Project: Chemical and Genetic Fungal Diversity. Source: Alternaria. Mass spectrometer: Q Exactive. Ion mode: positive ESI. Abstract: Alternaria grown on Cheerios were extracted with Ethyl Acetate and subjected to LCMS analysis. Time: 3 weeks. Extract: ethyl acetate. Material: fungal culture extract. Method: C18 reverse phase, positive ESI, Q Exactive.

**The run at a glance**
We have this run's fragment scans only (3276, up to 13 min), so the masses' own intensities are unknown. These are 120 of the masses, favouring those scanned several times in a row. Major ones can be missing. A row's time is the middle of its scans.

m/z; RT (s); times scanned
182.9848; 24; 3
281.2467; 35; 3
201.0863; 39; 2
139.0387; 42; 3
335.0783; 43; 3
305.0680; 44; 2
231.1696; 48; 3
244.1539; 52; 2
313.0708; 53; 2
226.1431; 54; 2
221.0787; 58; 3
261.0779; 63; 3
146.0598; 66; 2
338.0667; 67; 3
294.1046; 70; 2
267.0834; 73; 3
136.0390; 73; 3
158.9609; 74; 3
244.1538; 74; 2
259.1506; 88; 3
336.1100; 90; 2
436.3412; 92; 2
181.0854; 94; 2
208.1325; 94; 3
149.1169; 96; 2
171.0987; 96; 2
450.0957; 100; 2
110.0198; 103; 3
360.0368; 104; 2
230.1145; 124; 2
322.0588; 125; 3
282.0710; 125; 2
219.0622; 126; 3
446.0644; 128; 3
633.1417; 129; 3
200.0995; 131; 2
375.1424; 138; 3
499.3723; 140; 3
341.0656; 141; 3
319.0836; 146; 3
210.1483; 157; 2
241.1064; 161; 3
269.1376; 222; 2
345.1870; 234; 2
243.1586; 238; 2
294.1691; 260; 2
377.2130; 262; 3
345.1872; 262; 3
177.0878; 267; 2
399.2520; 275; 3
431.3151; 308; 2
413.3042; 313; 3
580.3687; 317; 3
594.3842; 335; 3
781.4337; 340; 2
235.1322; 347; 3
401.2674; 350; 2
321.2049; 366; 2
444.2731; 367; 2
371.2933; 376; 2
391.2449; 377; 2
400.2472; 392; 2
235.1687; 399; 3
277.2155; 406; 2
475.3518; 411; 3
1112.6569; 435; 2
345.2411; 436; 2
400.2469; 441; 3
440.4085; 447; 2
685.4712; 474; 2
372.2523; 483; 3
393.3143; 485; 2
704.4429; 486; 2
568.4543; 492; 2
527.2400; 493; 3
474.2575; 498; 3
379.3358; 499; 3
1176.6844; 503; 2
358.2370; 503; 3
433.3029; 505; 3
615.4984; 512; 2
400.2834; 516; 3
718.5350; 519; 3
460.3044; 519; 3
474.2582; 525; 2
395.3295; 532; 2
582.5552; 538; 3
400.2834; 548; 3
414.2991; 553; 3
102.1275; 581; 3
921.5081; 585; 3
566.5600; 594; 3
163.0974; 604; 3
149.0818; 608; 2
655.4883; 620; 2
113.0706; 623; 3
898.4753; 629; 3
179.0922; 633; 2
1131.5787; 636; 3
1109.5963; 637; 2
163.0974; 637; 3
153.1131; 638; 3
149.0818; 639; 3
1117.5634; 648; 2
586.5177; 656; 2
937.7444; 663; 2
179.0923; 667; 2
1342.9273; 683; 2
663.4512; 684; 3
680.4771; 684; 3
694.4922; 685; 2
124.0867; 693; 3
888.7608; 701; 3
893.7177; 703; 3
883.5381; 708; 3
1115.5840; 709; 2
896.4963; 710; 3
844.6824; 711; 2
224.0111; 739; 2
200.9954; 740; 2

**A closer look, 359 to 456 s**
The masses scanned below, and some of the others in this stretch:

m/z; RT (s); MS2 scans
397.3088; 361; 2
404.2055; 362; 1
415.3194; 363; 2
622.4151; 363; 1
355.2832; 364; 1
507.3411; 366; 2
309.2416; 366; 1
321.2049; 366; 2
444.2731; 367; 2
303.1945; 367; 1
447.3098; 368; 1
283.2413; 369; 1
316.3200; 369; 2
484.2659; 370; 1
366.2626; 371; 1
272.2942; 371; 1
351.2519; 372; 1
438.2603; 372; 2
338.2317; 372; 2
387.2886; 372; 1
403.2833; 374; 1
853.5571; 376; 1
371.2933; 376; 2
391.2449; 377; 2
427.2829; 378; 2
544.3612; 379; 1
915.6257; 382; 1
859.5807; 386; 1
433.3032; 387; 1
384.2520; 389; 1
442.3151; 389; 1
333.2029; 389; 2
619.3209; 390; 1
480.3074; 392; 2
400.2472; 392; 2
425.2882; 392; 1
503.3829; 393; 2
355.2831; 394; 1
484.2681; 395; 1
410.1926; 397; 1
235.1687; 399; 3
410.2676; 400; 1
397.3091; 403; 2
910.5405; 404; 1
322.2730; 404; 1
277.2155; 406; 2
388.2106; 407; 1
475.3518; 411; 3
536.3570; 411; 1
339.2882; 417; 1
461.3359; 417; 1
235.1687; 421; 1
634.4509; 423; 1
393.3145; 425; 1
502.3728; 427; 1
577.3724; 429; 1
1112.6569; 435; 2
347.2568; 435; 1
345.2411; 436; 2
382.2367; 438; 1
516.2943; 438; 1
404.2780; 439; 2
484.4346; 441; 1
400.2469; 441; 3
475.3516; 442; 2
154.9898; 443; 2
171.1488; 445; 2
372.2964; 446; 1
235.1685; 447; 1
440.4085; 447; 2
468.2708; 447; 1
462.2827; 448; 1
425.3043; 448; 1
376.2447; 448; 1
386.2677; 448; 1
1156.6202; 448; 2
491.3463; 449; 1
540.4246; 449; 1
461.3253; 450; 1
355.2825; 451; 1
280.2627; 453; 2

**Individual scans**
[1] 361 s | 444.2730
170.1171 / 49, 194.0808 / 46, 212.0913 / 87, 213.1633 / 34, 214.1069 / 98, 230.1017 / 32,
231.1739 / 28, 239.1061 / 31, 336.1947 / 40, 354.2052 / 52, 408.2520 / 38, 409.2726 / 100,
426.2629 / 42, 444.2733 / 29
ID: Ion C26H38NO5+, likely [M+H]+ of C26H37NO5; structure open. Confidence 0.72.
Fragment ions: 170.1171 C9H16NO2+; 194.0808 C10H12NO3+; 212.0913 C10H14NO4+; 213.1633 C16H21+; 214.1069 C10H16NO4+; 230.1017 C10H16NO5+; 231.1739 C16H23O+; 239.1061 C16H15O2+; 354.2052 C22H28NO3+ (C4H10O2 lost); 408.2520 C26H34NO3+ (2 H2O lost); 426.2629 C26H36NO4+ (H2O lost); 444.2733 precursor

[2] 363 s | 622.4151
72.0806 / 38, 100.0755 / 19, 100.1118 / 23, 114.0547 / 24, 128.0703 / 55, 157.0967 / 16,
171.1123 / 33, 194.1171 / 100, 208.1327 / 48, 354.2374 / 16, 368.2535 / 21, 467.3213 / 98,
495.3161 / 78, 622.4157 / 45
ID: Ion C32H56N5O7+, likely [M+H]+ of C32H55N5O7; structure open. Confidence 1.00. Likely class: Peptidomimetics.
Fragment ions: 72.0806 C4H10N+; 100.0755 C5H10NO+; 100.1118 C6H14N+; 114.0547 C5H8NO2+; 128.0703 C6H10NO2+; 157.0967 C7H13N2O2+; 171.1123 C8H15N2O2+; 194.1171 C11H16NO2+; 208.1327 C12H18NO2+; 354.2374 C18H32N3O4+; 368.2535 C19H34N3O4+; 467.3213 C24H43N4O5+; 495.3161 C25H43N4O6+; 622.4157 precursor

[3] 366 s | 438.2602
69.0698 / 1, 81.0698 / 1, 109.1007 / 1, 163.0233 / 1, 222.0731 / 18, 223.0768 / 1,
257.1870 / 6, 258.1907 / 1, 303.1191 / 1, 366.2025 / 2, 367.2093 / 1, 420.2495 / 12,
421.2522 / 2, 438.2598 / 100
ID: Ion C25H37NNaO4+, likely [M+Na]+ of C25H37NO4; structure open. Confidence 0.98.
Candidates for C25H37NO4 [M+Na]+, with the chance of each: CC=C(C)C1C=CC2CC(C)CC(C)C2C1C(O)=C1C(=O)NC(CC(C)(C)O)C1=O (34%); CC1CC(C)C2C(C=CC(C3(C)OC3C)C2C(=O)C2=C(O)C(C(C)C)N(C)C2=O)C1 (12%); something else (54%)
Fragment ions: 81.0698 C6H9+; 222.0731 C9H13NNaO4+; 257.1870 C16H26NaO+; 366.2025 C21H29NNaO3+ (C4H8O lost); 420.2495 C25H35NNaO3+ (H2O lost); 438.2598 precursor

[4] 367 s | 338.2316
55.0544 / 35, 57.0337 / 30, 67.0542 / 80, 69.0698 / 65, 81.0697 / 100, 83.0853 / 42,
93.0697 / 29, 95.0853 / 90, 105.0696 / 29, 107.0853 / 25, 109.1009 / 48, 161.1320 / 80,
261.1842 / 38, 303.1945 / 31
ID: Ion C19H32NO4+, likely [M+NH4]+ of C19H28O4; structure open. Confidence 0.87.
Fragment ions: 55.0544 C4H7+; 57.0337 C3H5O+; 67.0542 C5H7+; 69.0698 C5H9+; 81.0697 C6H9+; 83.0853 C6H11+; 93.0697 C7H9+; 95.0853 C7H11+; 105.0696 C8H9+; 107.0853 C8H11+; 109.1009 C8H13+; 161.1320 C12H17+; 261.1842 C17H25O2+ (C2H7NO2 lost); 303.1945 C19H27O3+ (H2O + NH3 lost)

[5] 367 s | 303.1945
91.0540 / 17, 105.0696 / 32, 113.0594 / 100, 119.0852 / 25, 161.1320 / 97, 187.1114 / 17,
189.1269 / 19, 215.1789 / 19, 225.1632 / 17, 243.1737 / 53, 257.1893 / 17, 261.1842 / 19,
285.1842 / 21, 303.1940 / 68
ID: Comes out with scan 4, and the two masses fit one molecule, C19H28O4, as [M+NH4]+ there and [M+H-H2O]+ here. The ion is then C19H27O3+.
Fragment ions: 91.0540 C7H7+; 105.0696 C8H9+; 113.0594 C6H9O2+; 119.0852 C9H11+; 161.1320 C12H17+; 187.1114 C13H15O+; 189.1269 C13H17O+; 215.1789 C16H23+ (C3H4O3 lost); 225.1632 C17H21+ (C2H6O3 lost); 243.1737 C17H23O+ (C2H4O2 lost); 257.1893 C18H25O+ (CH2O2 lost); 261.1842 C17H25O2+ (C2H2O lost); 285.1842 C19H25O2+ (H2O lost); 303.1940 precursor

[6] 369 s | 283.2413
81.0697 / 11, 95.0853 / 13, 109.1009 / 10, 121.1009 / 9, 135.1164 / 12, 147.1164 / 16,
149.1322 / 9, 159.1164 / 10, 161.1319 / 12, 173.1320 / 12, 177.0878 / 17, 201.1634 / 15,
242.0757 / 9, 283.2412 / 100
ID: Ion formula probably C21H31+. Confidence 0.59.
Fragment ions: 81.0697 C6H9+; 95.0853 C7H11+; 109.1009 C8H13+; 121.1009 C9H13+; 135.1164 C10H15+; 147.1164 C11H15+; 149.1322 C11H17+; 159.1164 C12H15+; 161.1319 C12H17+; 173.1320 C13H17+; 201.1634 C15H21+ (C6H10 lost); 283.2412 precursor

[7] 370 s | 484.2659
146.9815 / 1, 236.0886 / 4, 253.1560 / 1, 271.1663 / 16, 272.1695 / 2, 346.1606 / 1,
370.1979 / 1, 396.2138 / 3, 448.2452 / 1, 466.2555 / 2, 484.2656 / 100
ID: Ion C26H39NNaO6+, likely [M+Na]+ of C26H39NO6; structure open. Confidence 0.92.
Fragment ions: 236.0886 C10H15NNaO4+; 253.1560 C16H22NaO+; 271.1663 C16H24NaO2+; 346.1606 C17H25NNaO5+; 370.1979 C20H29NNaO4+; 396.2138 C22H31NNaO4+ (C4H8O2 lost); 466.2555 C26H37NNaO5+ (H2O lost); 484.2656 precursor

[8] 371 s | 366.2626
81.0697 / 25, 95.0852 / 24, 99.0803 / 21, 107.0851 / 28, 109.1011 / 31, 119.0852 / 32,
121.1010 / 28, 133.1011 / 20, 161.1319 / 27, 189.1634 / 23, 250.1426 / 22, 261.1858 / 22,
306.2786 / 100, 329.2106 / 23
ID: The ion is C21H36NO4+. Confidence 0.99.
Fragment ions: 81.0697 C6H9+; 95.0852 C7H11+; 99.0803 C6H11O+; 107.0851 C8H11+; 109.1011 C8H13+; 119.0852 C9H11+; 121.1010 C9H13+; 133.1011 C10H13+; 161.1319 C12H17+; 189.1634 C14H21+; 250.1426 C14H20NO3+

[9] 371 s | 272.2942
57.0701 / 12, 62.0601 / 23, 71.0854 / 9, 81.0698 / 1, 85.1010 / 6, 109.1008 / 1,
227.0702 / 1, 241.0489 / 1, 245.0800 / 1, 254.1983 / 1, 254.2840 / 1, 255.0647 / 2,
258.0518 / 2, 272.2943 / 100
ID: Ion C17H38NO+, likely [M+H]+ of C17H37NO; structure open. Confidence 0.97.
Candidates for C17H37NO [M+H]+, with the chance of each: CCCCCCCCCCCCCC(C)NCCO (in silico) (12%); 2-pentadecoxyethanamine, CCCCCCCCCCCCCCCOCCN (10%); something else (78%)
Fragment ions: 57.0701 C4H9+; 62.0601 C2H8NO+; 71.0854 C5H11+; 81.0698 C6H9+; 85.1010 C6H13+; 272.2943 precursor

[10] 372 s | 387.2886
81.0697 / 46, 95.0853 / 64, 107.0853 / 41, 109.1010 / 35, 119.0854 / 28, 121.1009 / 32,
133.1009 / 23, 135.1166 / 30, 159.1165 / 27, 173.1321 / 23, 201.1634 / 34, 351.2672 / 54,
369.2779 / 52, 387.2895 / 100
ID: The ion is C25H39O3+. Confidence 1.00.
Fragment ions: 81.0697 C6H9+; 95.0853 C7H11+; 107.0853 C8H11+; 109.1010 C8H13+; 119.0854 C9H11+; 121.1009 C9H13+; 133.1009 C10H13+; 135.1166 C10H15+; 159.1165 C12H15+; 173.1321 C13H17+; 201.1634 C15H21+; 351.2672 C25H35O+ (2 H2O lost); 369.2779 C25H37O2+ (H2O lost); 387.2895 precursor

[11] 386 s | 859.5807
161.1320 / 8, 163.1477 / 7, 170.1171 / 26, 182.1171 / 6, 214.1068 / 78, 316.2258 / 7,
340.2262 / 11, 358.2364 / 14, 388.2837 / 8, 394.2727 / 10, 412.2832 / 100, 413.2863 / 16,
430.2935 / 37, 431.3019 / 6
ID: The ion is C52H79N2O8+. Another ion of the same compound would help confirm this. Confidence 0.91.
Fragment ions: 161.1320 C12H17+; 163.1477 C12H19+; 170.1171 C9H16NO2+; 182.1171 C10H16NO2+; 214.1068 C10H16NO4+; 316.2258 C20H30NO2+; 340.2262 C22H30NO2+; 358.2364 C22H32NO3+; 388.2837 C24H38NO3+; 394.2727 C26H36NO2+; 412.2832 C26H38NO3+; 430.2935 C26H40NO4+

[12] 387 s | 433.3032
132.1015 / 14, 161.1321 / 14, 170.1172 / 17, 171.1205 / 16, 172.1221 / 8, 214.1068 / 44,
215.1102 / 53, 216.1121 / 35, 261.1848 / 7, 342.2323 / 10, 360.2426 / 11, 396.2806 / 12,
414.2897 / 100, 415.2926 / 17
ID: By mass alone: 170.1172 C9H16NO2+, 161.1321 C12H17+, 132.1015 C6H14NO2+.

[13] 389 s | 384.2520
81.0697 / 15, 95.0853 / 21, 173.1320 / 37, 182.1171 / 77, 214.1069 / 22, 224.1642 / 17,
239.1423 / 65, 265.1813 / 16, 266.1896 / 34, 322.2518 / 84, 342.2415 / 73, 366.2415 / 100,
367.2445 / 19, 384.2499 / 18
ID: Ion formula probably C24H34NO3+. Confidence 0.81.
Fragment ions: 81.0697 C6H9+; 95.0853 C7H11+; 173.1320 C13H17+; 182.1171 C10H16NO2+; 224.1642 C13H22NO2+; 239.1423 C17H19O+; 265.1813 C19H23N+•; 266.1896 C19H24N+; 322.2518 C23H32N+ (CH2O3 lost); 342.2415 C22H32NO2+ (C2H2O lost); 366.2415 C24H32NO2+ (H2O lost); 384.2499 precursor

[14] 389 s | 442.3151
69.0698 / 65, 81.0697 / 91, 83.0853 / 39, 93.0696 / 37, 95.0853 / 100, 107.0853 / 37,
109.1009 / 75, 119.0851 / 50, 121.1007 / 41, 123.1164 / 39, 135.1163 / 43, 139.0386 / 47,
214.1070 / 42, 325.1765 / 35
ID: The ion is C24H44NO6+. Confidence 0.99.
Fragment ions: 69.0698 C5H9+; 81.0697 C6H9+; 83.0853 C6H11+; 93.0696 C7H9+; 95.0853 C7H11+; 107.0853 C8H11+; 109.1009 C8H13+; 119.0851 C9H11+; 121.1007 C9H13+; 123.1164 C9H15+; 135.1163 C10H15+; 139.0386 C7H7O3+; 214.1070 C10H16NO4+

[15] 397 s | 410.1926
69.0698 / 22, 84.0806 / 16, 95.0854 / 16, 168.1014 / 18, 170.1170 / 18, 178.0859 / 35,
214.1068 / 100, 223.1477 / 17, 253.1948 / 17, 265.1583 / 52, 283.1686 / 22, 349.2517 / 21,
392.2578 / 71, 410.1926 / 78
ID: Ion C22H29NNaO5+, likely [M+Na]+ of C22H29NO5; structure open. Another ion of the same compound would help confirm this. Confidence 0.80.
Fragment ions: 69.0698 C5H9+; 84.0806 C5H10N+; 95.0854 C7H11+; 168.1014 C9H14NO2+; 170.1170 C9H16NO2+; 178.0859 C10H12NO2+; 214.1068 C10H16NO4+; 223.1477 C17H19+; 253.1948 C19H25+; 265.1583 C19H21O+; 283.1686 C19H23O2+; 410.1926 precursor

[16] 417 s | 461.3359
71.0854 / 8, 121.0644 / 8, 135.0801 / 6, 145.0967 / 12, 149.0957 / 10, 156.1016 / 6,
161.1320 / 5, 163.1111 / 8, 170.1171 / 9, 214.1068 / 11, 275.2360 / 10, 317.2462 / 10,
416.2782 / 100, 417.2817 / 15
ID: Ion formula probably C27H45N2O4+. Confidence 0.63.
Fragment ions: 71.0854 C5H11+; 121.0644 C8H9O+; 135.0801 C9H11O+; 145.0967 C6H13N2O2+; 149.0957 C10H13O+; 156.1016 C8H14NO2+; 161.1320 C12H17+; 163.1111 C11H15O+; 170.1171 C9H16NO2+; 214.1068 C10H16NO4+; 275.2360 C19H31O+; 317.2462 C21H33O2+; 416.2782 C25H38NO4+ (C2H7N lost)

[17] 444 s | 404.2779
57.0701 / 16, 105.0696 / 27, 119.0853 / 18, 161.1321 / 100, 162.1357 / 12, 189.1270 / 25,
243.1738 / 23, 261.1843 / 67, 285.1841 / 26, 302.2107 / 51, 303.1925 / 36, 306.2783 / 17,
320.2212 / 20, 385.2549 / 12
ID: Ion formula probably C24H38NO4+. Another ion of the same compound would help confirm this. Confidence 0.72.
Fragment ions: 57.0701 C4H9+; 105.0696 C8H9+; 119.0853 C9H11+; 161.1321 C12H17+; 189.1270 C13H17O+; 243.1738 C17H23O+; 261.1843 C17H25O2+; 285.1841 C19H25O2+; 302.2107 C19H28NO2+; 306.2783 C20H36NO+ (C4H2O3 lost); 320.2212 C19H30NO3+ (C5H8O lost)

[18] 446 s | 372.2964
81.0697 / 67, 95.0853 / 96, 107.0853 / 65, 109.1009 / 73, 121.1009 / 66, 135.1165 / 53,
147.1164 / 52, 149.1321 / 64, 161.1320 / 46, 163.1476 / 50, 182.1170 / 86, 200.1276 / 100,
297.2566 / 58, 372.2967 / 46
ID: Ion formula probably C25H39O2+. What was isolated is the M+1 isotope of that ion. Confidence 0.55.

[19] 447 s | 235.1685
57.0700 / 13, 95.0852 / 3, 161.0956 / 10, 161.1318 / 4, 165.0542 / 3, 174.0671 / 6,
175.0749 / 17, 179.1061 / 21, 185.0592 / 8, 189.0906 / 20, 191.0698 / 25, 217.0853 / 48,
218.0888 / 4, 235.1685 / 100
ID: Ion C15H23O2+, likely [M+H]+ of C15H22O2; structure open.

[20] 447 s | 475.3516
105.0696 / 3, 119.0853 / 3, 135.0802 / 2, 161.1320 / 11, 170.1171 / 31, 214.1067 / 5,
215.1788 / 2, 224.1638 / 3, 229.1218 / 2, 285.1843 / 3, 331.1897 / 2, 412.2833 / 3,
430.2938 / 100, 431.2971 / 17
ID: Ion formula probably C28H47N2O4+. Confidence 0.63.
Fragment ions: 161.1320 C12H17+; 170.1171 C9H16NO2+; 214.1067 C10H16NO4+; 430.2938 C26H40NO4+ (C2H7N lost)

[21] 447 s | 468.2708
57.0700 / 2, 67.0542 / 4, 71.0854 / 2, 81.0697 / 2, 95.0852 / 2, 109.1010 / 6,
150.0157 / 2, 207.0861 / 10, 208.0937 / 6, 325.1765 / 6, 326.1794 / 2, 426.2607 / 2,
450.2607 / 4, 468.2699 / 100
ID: Losses from the precursor: H2O to 450.2607, C2H2O to 426.2607. Candidate ion formulas, none certain: C21H43NO8P+, score 0.88. Top candidate: [M+H]+ of C21H42NO8P. Assuming C21H43NO8P+: fragment formulas: 450.2607 C21H41NO7P+, 426.2607 C19H41NO7P+, 325.1765 C14H30O6P+, 109.1010 C8H13+, 95.0852 C7H11+, 81.0697 C6H9+, 71.0854 C5H11+, 67.0542 C5H7+, 57.0700 C4H9+.

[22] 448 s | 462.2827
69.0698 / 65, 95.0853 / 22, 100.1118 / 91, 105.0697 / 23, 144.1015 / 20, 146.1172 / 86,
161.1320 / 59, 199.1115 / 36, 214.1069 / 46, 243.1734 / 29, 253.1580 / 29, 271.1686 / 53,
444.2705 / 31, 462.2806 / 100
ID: Candidate ion formulas, none certain: C26H40NO6+, score 0.89. Assuming C26H40NO6+: peaks explained: 271.1686 C18H23O2+, 253.1580 C18H21O+, 243.1734 C17H23O+, 214.1069 C10H16NO4+, 199.1115 C14H15O+, 161.1320 C12H17+, 146.1172 C7H16NO2+, 144.1015 C7H14NO2+, 105.0697 C8H9+, 100.1118 C6H14N+, 95.0853 C7H11+, 69.0698 C5H9+.

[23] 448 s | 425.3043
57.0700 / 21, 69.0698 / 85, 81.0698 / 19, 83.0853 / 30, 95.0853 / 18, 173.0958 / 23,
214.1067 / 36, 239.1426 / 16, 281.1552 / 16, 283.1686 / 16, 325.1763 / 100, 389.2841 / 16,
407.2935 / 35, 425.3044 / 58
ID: Ion formula probably C28H41O3+. Confidence 0.77.
Fragment ions: 57.0700 C4H9+; 69.0698 C5H9+; 81.0698 C6H9+; 83.0853 C6H11+; 95.0853 C7H11+; 173.0958 C12H13O+; 239.1426 C17H19O+; 283.1686 C19H23O2+; 389.2841 C28H37O+ (2 H2O lost); 407.2935 C28H39O2+ (H2O lost); 425.3044 precursor

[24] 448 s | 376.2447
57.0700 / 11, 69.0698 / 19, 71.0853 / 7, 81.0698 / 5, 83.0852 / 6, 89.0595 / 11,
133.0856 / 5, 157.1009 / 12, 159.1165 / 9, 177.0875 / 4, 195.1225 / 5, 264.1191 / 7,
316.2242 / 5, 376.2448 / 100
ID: Ion C20H35NNaO4+, likely [M+Na]+ of C20H35NO4; structure open. Confidence 0.80.
Fragment ions: 57.0700 C4H9+; 69.0698 C5H9+; 71.0853 C5H11+; 81.0698 C6H9+; 83.0852 C6H11+; 157.1009 C12H13+; 159.1165 C12H15+; 177.0875 C9H14NaO2+; 264.1191 C12H19NNaO4+; 316.2242 C18H31NNaO2+ (C2H4O2 lost); 376.2448 precursor

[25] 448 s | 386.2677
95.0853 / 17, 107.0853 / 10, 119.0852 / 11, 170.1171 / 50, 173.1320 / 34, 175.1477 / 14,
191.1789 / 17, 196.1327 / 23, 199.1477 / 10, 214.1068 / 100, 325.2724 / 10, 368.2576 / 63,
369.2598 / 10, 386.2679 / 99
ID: Ion C24H36NO3+, likely [M+H]+ of C24H35NO3; structure open. Confidence 0.90.
Fragment ions: 95.0853 C7H11+; 107.0853 C8H11+; 119.0852 C9H11+; 170.1171 C9H16NO2+; 173.1320 C13H17+; 175.1477 C13H19+; 191.1789 C14H23+; 196.1327 C11H18NO2+; 199.1477 C15H19+; 368.2576 C24H34NO2+ (H2O lost); 386.2679 precursor

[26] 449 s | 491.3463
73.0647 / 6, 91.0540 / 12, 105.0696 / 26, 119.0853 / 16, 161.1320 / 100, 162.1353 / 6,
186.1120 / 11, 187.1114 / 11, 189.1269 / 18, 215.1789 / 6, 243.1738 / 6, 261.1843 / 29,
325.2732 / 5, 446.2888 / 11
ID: Losses from the precursor: C2H7N to 446.2888. Candidate ion formulas, none certain: C28H47N2O5+, score 0.81. Assuming C28H47N2O5+: assigned ions: 446.2888 C26H40NO5+, 325.2732 C20H37O3+, 261.1843 C17H25O2+, 243.1738 C17H23O+, 215.1789 C16H23+, 189.1269 C13H17O+, 187.1114 C13H15O+, 186.1120 C9H16NO3+, 161.1320 C12H17+, 119.0853 C9H11+, 105.0696 C8H9+, 91.0540 C7H7+, 73.0647 C4H9O+.

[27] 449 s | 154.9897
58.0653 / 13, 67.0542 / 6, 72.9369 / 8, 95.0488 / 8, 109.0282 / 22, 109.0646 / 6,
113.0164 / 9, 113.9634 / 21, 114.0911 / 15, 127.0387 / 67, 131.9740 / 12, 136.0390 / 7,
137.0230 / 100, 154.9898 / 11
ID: Likely iron adduct ion: FeC4H7N2O+. A better scan would help confirm this. Confidence 0.91.

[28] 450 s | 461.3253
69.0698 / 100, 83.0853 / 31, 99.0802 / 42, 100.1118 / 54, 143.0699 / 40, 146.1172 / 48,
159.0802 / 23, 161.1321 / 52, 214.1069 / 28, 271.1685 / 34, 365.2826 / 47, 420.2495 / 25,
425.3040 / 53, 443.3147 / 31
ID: The ion is C28H45O5+. A better scan would help confirm this. Confidence 0.96.
Fragment ions: 69.0698 C5H9+; 83.0853 C6H11+; 99.0802 C6H11O+; 143.0699 C7H11O3+; 159.0802 C11H11O+; 161.1321 C12H17+; 271.1685 C18H23O2+; 365.2826 C26H37O+; 425.3040 C28H41O3+ (2 H2O lost); 443.3147 C28H43O4+ (H2O lost)

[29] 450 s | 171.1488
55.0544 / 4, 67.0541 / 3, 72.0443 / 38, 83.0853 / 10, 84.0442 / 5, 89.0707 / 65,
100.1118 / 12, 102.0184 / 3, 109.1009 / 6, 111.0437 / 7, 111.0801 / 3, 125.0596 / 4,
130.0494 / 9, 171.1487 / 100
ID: [M+H]+ of C9H18N2O; best candidate, uncertain: 3-Cyclohexyl-1,1-dimethylurea, CN(C)C(=O)NC1CCCCC1. Confidence 0.60.
Candidates for C9H18N2O [M+H]+, with the chance of each: 3-Cyclohexyl-1,1-dimethylurea, CN(C)C(=O)NC1CCCCC1 (60%); something else (40%)
Fragment ions: 55.0544 C4H7+; 67.0541 C5H7+; 72.0443 C3H6NO+ (C6H13N lost); 83.0853 C6H11+ (C3H8N2O lost); 84.0442 C4H6NO+ (C5H13N lost); 89.0707 C3H9N2O+ (C6H10 lost); 100.1118 C6H14N+ (C3H5NO lost); 109.1009 C8H13+ (CH6N2O lost); 111.0801 C7H11O+ (C2H8N2 lost); 171.1487 precursor

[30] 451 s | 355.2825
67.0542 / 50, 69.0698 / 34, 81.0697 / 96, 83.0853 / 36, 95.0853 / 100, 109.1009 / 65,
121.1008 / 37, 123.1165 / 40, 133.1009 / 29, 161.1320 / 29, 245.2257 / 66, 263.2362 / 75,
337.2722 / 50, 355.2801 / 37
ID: Ion C21H39O4+, likely [M+H]+ of C21H38O4; structure open. Confidence 0.97.
Fragment ions: 67.0542 C5H7+; 69.0698 C5H9+; 81.0697 C6H9+; 83.0853 C6H11+; 95.0853 C7H11+; 109.1009 C8H13+; 121.1008 C9H13+; 123.1165 C9H15+; 133.1009 C10H13+; 161.1320 C12H17+; 245.2257 C18H29+; 263.2362 C18H31O+ (C3H8O3 lost); 337.2722 C21H37O3+ (H2O lost); 355.2801 precursor

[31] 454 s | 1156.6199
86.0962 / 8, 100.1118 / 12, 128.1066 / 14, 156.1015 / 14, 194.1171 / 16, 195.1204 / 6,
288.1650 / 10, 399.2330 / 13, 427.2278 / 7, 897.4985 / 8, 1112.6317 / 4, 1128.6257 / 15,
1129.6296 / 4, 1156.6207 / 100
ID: Losses from the precursor: CO to 1128.6257, CO2 to 1112.6317. By mass alone: 156.1015 C8H14NO2+, 128.1066 C7H14NO+, 100.1118 C6H14N+, 86.0962 C5H12N+.

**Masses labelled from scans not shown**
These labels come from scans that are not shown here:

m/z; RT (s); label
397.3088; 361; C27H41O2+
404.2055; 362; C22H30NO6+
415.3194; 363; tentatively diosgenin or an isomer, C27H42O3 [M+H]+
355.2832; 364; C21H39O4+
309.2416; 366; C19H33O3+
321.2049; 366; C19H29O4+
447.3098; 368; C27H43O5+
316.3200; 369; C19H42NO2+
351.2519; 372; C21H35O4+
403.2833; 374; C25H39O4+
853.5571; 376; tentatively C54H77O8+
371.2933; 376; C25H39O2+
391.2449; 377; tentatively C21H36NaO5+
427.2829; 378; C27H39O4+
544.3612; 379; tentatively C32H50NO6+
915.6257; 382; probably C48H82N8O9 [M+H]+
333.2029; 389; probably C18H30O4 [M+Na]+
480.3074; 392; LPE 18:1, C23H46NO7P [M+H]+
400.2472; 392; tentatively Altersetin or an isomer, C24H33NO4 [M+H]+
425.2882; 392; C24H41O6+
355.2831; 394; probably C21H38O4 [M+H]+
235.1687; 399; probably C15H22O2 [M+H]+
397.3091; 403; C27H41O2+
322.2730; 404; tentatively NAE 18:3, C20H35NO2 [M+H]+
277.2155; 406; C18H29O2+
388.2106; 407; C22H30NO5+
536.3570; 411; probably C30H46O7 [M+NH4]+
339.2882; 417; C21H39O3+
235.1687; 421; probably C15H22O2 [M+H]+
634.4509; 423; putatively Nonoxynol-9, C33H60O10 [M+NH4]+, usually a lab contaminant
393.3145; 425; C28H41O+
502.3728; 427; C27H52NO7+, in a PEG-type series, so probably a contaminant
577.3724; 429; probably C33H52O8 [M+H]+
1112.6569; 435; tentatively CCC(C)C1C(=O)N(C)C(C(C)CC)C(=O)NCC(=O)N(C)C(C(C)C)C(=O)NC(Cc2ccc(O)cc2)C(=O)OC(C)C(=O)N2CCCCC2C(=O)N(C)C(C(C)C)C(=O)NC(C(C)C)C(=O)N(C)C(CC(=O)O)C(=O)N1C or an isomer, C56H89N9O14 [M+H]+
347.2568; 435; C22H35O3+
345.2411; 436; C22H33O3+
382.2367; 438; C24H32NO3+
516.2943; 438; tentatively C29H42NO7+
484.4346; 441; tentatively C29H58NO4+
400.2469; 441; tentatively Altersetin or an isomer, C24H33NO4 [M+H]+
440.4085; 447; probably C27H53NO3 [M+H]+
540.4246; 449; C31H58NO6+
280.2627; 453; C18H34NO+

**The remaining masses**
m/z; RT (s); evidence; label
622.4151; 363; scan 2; probably C32H55N5O7 [M+H]+
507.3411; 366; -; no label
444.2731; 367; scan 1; probably C26H37NO5 [M+H]+
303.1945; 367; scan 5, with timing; probably [M+H-H2O]+ of the molecule that gives 338.2317 (C19H28O4)
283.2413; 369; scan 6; tentatively C21H31+
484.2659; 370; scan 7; probably C26H39NO6 [M+Na]+
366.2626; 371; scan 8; C21H36NO4+
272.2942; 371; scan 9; probably C17H37NO [M+H]+
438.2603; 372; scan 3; probably C25H37NO4 [M+Na]+
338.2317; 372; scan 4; probably C19H28O4 [M+NH4]+
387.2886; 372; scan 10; C25H39O3+
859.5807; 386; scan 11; probably C52H79N2O8+
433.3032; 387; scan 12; no label
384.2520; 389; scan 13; tentatively C24H34NO3+
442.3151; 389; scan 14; C24H44NO6+
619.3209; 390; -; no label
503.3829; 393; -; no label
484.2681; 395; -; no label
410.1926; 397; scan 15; probably C22H29NO5 [M+Na]+
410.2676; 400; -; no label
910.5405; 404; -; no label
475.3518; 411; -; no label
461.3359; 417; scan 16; tentatively C27H45N2O4+
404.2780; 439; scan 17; tentatively C24H38NO4+
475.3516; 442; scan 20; tentatively C28H47N2O4+
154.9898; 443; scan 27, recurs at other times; probably an iron adduct ion (perhaps background, or a peak's tail)
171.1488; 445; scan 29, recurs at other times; tentatively 3-Cyclohexyl-1,1-dimethylurea, C9H18N2O [M+H]+ (perhaps background, or a peak's tail)
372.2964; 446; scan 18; perhaps an isotope peak of C25H39O2+
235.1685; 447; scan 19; probably C15H22O2 [M+H]+
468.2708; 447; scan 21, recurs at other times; no label (perhaps background, or a peak's tail)
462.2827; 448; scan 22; no label
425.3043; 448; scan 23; tentatively C28H41O3+
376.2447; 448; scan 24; probably C20H35NO4 [M+Na]+
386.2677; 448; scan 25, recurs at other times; probably C24H35NO3 [M+H]+ (perhaps background, or a peak's tail)
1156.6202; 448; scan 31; no label
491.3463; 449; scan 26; no label
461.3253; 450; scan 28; probably C28H45O5+
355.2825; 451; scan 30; probably C21H38O4 [M+H]+

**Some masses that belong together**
- At 372 s, 2 masses probably come from one molecule, C19H28O4: 338.2317 [M+NH4]+ and 303.1945 [M+H-H2O]+.